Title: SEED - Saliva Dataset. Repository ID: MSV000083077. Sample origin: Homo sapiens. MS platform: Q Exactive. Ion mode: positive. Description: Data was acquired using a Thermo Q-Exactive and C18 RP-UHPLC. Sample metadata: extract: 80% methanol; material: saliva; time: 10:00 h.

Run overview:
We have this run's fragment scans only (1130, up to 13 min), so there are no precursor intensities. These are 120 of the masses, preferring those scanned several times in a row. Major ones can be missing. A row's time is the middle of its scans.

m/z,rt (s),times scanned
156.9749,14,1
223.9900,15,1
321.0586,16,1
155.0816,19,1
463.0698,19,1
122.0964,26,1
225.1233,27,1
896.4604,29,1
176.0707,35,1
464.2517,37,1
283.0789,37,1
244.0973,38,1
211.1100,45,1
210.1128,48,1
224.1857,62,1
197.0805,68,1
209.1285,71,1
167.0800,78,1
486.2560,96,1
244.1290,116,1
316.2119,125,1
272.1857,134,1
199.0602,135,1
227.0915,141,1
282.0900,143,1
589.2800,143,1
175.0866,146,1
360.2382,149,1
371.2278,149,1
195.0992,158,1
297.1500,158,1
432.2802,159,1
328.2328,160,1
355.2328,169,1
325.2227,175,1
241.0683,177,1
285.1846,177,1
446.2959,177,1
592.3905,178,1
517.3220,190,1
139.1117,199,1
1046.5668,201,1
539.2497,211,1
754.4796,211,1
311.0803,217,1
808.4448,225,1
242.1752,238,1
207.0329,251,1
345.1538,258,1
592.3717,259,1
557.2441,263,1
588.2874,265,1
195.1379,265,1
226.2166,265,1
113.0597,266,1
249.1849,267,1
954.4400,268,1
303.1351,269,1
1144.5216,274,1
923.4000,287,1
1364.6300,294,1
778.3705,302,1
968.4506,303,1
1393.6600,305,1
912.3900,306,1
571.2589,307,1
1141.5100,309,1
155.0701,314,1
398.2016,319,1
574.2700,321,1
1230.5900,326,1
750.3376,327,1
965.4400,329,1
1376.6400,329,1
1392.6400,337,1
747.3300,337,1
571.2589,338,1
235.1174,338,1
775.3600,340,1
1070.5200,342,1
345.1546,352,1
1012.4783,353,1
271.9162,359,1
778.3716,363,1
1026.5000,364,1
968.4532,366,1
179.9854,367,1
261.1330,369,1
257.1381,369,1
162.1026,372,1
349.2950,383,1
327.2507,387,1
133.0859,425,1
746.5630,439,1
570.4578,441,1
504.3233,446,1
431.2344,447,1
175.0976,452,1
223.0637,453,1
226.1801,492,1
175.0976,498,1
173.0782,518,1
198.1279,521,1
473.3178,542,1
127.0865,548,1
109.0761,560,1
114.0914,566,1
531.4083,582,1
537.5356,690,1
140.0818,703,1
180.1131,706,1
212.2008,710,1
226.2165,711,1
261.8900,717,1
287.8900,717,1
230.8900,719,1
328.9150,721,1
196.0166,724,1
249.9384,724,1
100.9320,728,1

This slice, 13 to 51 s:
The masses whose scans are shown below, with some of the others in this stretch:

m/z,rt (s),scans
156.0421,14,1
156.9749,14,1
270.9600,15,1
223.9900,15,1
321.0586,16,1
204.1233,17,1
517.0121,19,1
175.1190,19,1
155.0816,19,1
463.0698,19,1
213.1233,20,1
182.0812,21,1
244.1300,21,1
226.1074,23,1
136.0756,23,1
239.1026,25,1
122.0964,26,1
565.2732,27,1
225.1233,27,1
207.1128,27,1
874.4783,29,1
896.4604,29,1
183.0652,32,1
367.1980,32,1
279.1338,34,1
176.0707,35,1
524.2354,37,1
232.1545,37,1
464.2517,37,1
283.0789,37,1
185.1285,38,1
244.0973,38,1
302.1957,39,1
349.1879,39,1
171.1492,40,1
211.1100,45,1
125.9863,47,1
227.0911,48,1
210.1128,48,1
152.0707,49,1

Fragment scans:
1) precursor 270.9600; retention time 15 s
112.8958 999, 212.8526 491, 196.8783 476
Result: Reads as inorganic or metal-containing ion. Estimated probability 0.65.

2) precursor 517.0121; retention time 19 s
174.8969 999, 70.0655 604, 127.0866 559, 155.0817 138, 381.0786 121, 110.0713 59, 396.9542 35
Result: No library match. No formula scored well. Low-mass fragments fit 155.0817 C7H11N2O2+, 127.0866 C6H11N2O+, 110.0713 C5H8N3+, 70.0655 C4H8N+.

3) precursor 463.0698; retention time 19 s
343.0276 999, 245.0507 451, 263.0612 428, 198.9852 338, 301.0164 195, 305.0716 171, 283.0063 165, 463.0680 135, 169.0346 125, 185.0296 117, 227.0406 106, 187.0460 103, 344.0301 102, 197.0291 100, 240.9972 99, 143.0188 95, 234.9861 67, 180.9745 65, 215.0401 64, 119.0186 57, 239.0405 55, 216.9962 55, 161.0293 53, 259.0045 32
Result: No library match. No formula scored well. Precursor loses C6H10O5 to 301.0164, C6H12O6 to 283.0063.

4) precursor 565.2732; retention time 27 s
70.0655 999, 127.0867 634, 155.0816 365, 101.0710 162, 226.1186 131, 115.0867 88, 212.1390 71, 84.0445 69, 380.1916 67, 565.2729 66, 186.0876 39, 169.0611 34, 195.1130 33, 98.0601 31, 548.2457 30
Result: Ion C24H37N8O8+, likely [M+H]+ of C24H36N8O8; structure open. Estimated probability 0.99. Class: Carboxylic acids and derivatives.
Peaks:
565.2729 = C24H37N8O8+ precursor
226.1186 = C10H16N3O3+
212.1390 = C10H18N3O2+
155.0816 = C7H11N2O2+
127.0867 = C6H11N2O+
115.0867 = C5H11N2O+
101.0710 = C4H9N2O+
84.0445 = C4H6NO+
70.0655 = C4H8N+

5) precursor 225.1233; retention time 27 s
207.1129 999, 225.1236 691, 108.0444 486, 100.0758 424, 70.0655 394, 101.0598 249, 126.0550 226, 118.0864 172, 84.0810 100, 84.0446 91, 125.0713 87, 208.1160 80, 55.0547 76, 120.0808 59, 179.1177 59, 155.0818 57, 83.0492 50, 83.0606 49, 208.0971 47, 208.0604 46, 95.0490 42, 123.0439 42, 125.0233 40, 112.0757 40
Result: Ion C11H17N2O3+, likely [M+H]+ of C11H16N2O3; structure open. Estimated probability 0.85.
Peaks:
225.1236 = C11H17N2O3+ precursor
208.0971 = C11H14NO3+ loss of NH3
207.1129 = C11H15N2O2+ loss of H2O
179.1177 = C10H15N2O+ loss of CH2O2
155.0818 = C7H11N2O2+ loss of C4H6O
126.0550 = C6H8NO2+ loss of C5H9NO
125.0713 = C6H9N2O+
123.0439 = C7H7O2+
120.0808 = C8H10N+
118.0864 = C5H12NO2+
108.0444 = C6H6NO+
101.0598 = C5H9O2+
100.0758 = C5H10NO+
95.0490 = C6H7O+
84.0810 = C5H10N+
84.0446 = C4H6NO+
83.0606 = C4H7N2+
83.0492 = C5H7O+
70.0655 = C4H8N+
55.0547 = C4H7+

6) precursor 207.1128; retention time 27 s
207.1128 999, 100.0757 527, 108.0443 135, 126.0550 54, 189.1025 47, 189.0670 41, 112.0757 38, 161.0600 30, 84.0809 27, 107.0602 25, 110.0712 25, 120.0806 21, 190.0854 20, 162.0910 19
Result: Appears at about the same time as scan 5, and the two masses fit one molecule, C11H16N2O3, as [M+H]+ there and [M+H-H2O]+ here. So this ion is probably C11H15N2O2+.
Peaks:
207.1128 = C11H15N2O2+ precursor
189.1025 = C11H13N2O+ loss of H2O
161.0600 = C10H9O2+ loss of CH6N2
126.0550 = C6H8NO2+ loss of C5H7N
120.0806 = C8H10N+ loss of C3H5NO2
112.0757 = C6H10NO+ loss of C5H5NO
108.0443 = C6H6NO+ loss of C5H9NO
107.0602 = C6H7N2+
100.0757 = C5H10NO+
84.0809 = C5H10N+

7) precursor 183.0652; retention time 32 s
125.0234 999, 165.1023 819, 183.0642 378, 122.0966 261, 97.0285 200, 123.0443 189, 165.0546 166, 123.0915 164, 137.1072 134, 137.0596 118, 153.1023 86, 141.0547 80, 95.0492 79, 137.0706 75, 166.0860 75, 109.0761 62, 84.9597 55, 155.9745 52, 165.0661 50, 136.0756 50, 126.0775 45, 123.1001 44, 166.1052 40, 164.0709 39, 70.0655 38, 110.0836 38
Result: Ion C9H11O4+, likely [M+H]+ of C9H10O4; structure open. Estimated probability 0.95.
Peaks:
183.0642 = C9H11O4+ precursor
165.0546 = C9H9O3+ loss of H2O
141.0547 = C7H9O3+ loss of C2H2O
137.0596 = C8H9O2+ loss of CH2O2
125.0234 = C6H5O3+ loss of C3H6O
123.0443 = C7H7O2+ loss of C2H4O2
97.0285 = C5H5O2+ loss of C4H6O2
95.0492 = C6H7O+ loss of C3H4O3

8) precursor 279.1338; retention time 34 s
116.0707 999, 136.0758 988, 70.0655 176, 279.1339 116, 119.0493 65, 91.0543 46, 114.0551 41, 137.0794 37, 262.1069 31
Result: Level 2: tyrosyl-proline | C14H18N2O4 | [M+H]+ | NC(Cc1ccc(O)cc1)C(=O)N1CCCC1C(=O)O Regioisomers cannot be ruled out by MS2.
Peaks:
279.1339 = C14H19N2O4+ precursor
262.1069 = C14H16NO4+ loss of NH3
136.0758 = C8H10NO+ tyrosine immonium
119.0493 = C8H7O+
116.0707 = C5H10NO2+ (piece *N1CCCC1C(=O)O)
114.0551 = C5H8NO2+ (piece *N1CCCC1C(=O)O)
91.0543 = C7H7+ benzyl/tropylium
70.0655 = C4H8N+ pyrrolinium (proline/pyrrolidine immonium)

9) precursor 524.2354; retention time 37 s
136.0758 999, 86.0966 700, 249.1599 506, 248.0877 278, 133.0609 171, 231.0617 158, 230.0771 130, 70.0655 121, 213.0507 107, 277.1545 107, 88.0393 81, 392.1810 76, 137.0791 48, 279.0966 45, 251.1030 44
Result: Ion C23H34N5O9+, likely [M+H]+ of C23H33N5O9; structure open. Estimated probability 0.98. Class: Polypeptides.
Peaks:
392.1810 = C19H26N3O6+
277.1545 = C15H21N2O3+
251.1030 = C12H15N2O4+
249.1599 = C14H21N2O2+
248.0877 = C8H14N3O6+
231.0617 = C8H11N2O6+
230.0771 = C8H12N3O5+
213.0507 = C8H9N2O5+
136.0758 = C8H10NO+
133.0609 = C4H9N2O3+
88.0393 = C3H6NO2+
86.0966 = C5H12N+
70.0655 = C4H8N+

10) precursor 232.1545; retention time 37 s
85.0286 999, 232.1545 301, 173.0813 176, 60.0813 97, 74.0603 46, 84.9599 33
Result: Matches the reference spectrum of CAR 4:0: C11H22NO4, ion [M]+.
Peaks:
232.1545 = C11H22NO4+ precursor
173.0813 = C8H13O4+ loss of C3H9N
85.0286 = C4H5O2+
60.0813 = C3H10N+

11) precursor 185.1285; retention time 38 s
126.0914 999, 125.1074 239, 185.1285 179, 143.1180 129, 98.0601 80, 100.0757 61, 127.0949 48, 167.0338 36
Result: The ion is C9H17N2O2+. Estimated probability 1.00. Class: Pyrrolidines.
Peaks:
185.1285 = C9H17N2O2+ precursor
143.1180 = C7H15N2O+ loss of C2H2O
126.0914 = C7H12NO+ loss of C2H5NO
125.1074 = C7H13N2+ loss of C2H4O2
100.0757 = C5H10NO+ loss of C4H7NO
98.0601 = C5H8NO+ loss of C4H9NO

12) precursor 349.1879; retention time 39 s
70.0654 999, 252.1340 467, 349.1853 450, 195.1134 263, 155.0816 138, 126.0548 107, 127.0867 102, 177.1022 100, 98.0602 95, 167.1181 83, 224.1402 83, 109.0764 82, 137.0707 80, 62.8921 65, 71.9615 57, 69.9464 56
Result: Ion C17H25N4O4+, likely [M+H]+ of C17H24N4O4; structure open. Estimated probability 0.95.
Possible structures (probability):
O=C1NCC(=O)N2CCCC2C(=O)N2CCCC2C(=O)N2CCCC12 as [M+H]+ (in silico) (0.14)
O=C(O)C1CCCN1C(=O)CNC(=O)C1CCCN1C(=O)C1CCCN1 as [M+H-H2O]+ (in silico) (0.04)
something else (0.82)
Peaks:
349.1853 = C17H25N4O4+ precursor
252.1340 = C12H18N3O3+ loss of C5H7NO
224.1402 = C11H18N3O2+
195.1134 = C10H15N2O2+
177.1022 = C10H13N2O+
167.1181 = C9H15N2O+
155.0816 = C7H11N2O2+
137.0707 = C7H9N2O+
127.0867 = C6H11N2O+
126.0548 = C6H8NO2+
109.0764 = C6H9N2+
98.0602 = C5H8NO+
70.0654 = C4H8N+

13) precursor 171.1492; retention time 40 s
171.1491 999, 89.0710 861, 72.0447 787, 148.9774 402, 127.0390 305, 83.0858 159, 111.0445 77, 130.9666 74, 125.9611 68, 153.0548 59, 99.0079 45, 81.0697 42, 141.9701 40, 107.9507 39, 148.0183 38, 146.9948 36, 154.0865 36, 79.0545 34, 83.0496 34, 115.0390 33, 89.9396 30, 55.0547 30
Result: Ion C9H19N2O+, likely [M+H]+ of C9H18N2O; structure open. Estimated probability 0.95.
Possible structures for C9H18N2O [M+H]+ (probability):
3-Cyclohexyl-1,1-dimethylurea, CN(C)C(=O)NC1CCCCC1 (0.32)
something else (0.68)
Peaks:
171.1491 = C9H19N2O+ precursor
89.0710 = C3H9N2O+ loss of C6H10
83.0858 = C6H11+ loss of C3H8N2O
81.0697 = C6H9+ loss of C3H10N2O
72.0447 = C3H6NO+ loss of C6H13N

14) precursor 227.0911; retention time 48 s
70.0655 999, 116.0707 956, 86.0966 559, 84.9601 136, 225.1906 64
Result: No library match. No formula scored well. Low-mass fragments fit 116.0707 C5H10NO2+, 70.0655 C4H8N+.

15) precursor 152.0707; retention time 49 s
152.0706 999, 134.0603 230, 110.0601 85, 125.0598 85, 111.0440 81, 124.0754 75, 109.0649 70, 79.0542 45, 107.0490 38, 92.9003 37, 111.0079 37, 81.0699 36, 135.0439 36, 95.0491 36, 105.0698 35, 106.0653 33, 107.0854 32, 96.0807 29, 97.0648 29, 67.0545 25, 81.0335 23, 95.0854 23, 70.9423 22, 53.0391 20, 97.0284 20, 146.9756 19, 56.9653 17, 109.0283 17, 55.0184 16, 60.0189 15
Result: The ion is C8H10NO2+. Estimated probability 1.00.
Peaks:
152.0706 = C8H10NO2+ precursor
135.0439 = C8H7O2+ loss of NH3
134.0603 = C8H8NO+ loss of H2O
125.0598 = C7H9O2+ loss of HCN
124.0754 = C7H10NO+ loss of CO
111.0440 = C6H7O2+ loss of C2H3N
110.0601 = C6H8NO+ loss of C2H2O
109.0649 = C7H9O+ loss of HNCO
109.0283 = C6H5O2+ loss of C2H5N
107.0490 = C7H7O+ loss of CH3NO
106.0653 = C7H8N+ loss of CH2O2
97.0648 = C6H9O+ loss of C2HNO
97.0284 = C5H5O2+ loss of C3H5N
96.0807 = C6H10N+ loss of C2O2
95.0491 = C6H7O+ loss of C2H3NO
81.0699 = C6H9+ loss of C2HNO2
81.0335 = C5H5O+ loss of C3H5NO
79.0542 = C6H7+ loss of C2H3NO2
67.0545 = C5H7+ loss of C3H3NO2
55.0184 = C3H3O+ loss of C5H7NO
53.0391 = C4H5+ loss of C4H5NO2

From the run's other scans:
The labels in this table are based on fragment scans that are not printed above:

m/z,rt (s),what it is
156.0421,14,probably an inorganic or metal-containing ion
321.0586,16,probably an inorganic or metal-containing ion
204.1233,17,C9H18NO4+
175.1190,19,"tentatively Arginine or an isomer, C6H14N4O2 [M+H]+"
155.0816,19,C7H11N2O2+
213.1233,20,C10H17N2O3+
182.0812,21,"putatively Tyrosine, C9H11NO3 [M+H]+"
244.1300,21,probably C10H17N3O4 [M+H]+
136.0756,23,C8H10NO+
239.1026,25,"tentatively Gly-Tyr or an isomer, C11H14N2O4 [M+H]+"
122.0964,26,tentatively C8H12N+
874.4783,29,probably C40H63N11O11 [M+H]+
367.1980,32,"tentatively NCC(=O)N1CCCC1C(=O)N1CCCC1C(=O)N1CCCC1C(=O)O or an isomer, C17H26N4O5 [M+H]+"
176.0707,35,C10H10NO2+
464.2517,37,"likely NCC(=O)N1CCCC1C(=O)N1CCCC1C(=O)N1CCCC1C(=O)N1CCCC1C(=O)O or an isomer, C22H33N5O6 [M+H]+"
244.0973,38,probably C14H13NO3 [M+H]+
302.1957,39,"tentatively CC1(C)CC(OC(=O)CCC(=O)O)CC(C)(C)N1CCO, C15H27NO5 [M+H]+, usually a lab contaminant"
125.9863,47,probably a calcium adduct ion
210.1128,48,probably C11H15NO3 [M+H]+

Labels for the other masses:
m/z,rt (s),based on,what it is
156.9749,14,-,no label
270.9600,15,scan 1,probably an inorganic or metal-containing ion
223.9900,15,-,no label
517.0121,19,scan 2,no label
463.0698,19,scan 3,no label
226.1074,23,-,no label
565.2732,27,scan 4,probably C24H36N8O8 [M+H]+
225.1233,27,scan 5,probably C11H16N2O3 [M+H]+
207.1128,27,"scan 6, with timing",probably [M+H-H2O]+ of the molecule that gives 225.1233 (C11H16N2O3)
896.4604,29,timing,probably [M+Na]+ of the molecule that gives 874.4783 (C40H63N11O11)
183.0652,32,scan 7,probably C9H10O4 [M+H]+
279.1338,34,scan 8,"putatively tyrosyl-proline, C14H18N2O4 [M+H]+"
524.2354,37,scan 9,probably C23H33N5O9 [M+H]+
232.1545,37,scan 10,"putatively CAR 4:0, C11H22NO4 [M]+"
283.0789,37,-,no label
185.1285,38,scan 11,C9H17N2O2+
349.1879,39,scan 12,probably C17H24N4O4 [M+H]+
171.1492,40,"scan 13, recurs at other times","probably C9H18N2O [M+H]+ (perhaps background, or a peak's tail)"
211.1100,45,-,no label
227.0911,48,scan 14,no label
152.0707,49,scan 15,C8H10NO2+

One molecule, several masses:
- At 27 s, 2 masses probably come from one molecule, C11H16N2O3: 225.1233 [M+H]+ and 207.1128 [M+H-H2O]+.
- At 29 s, 2 masses probably come from one molecule, C40H63N11O11: 874.4783 [M+H]+ and 896.4604 [M+Na]+.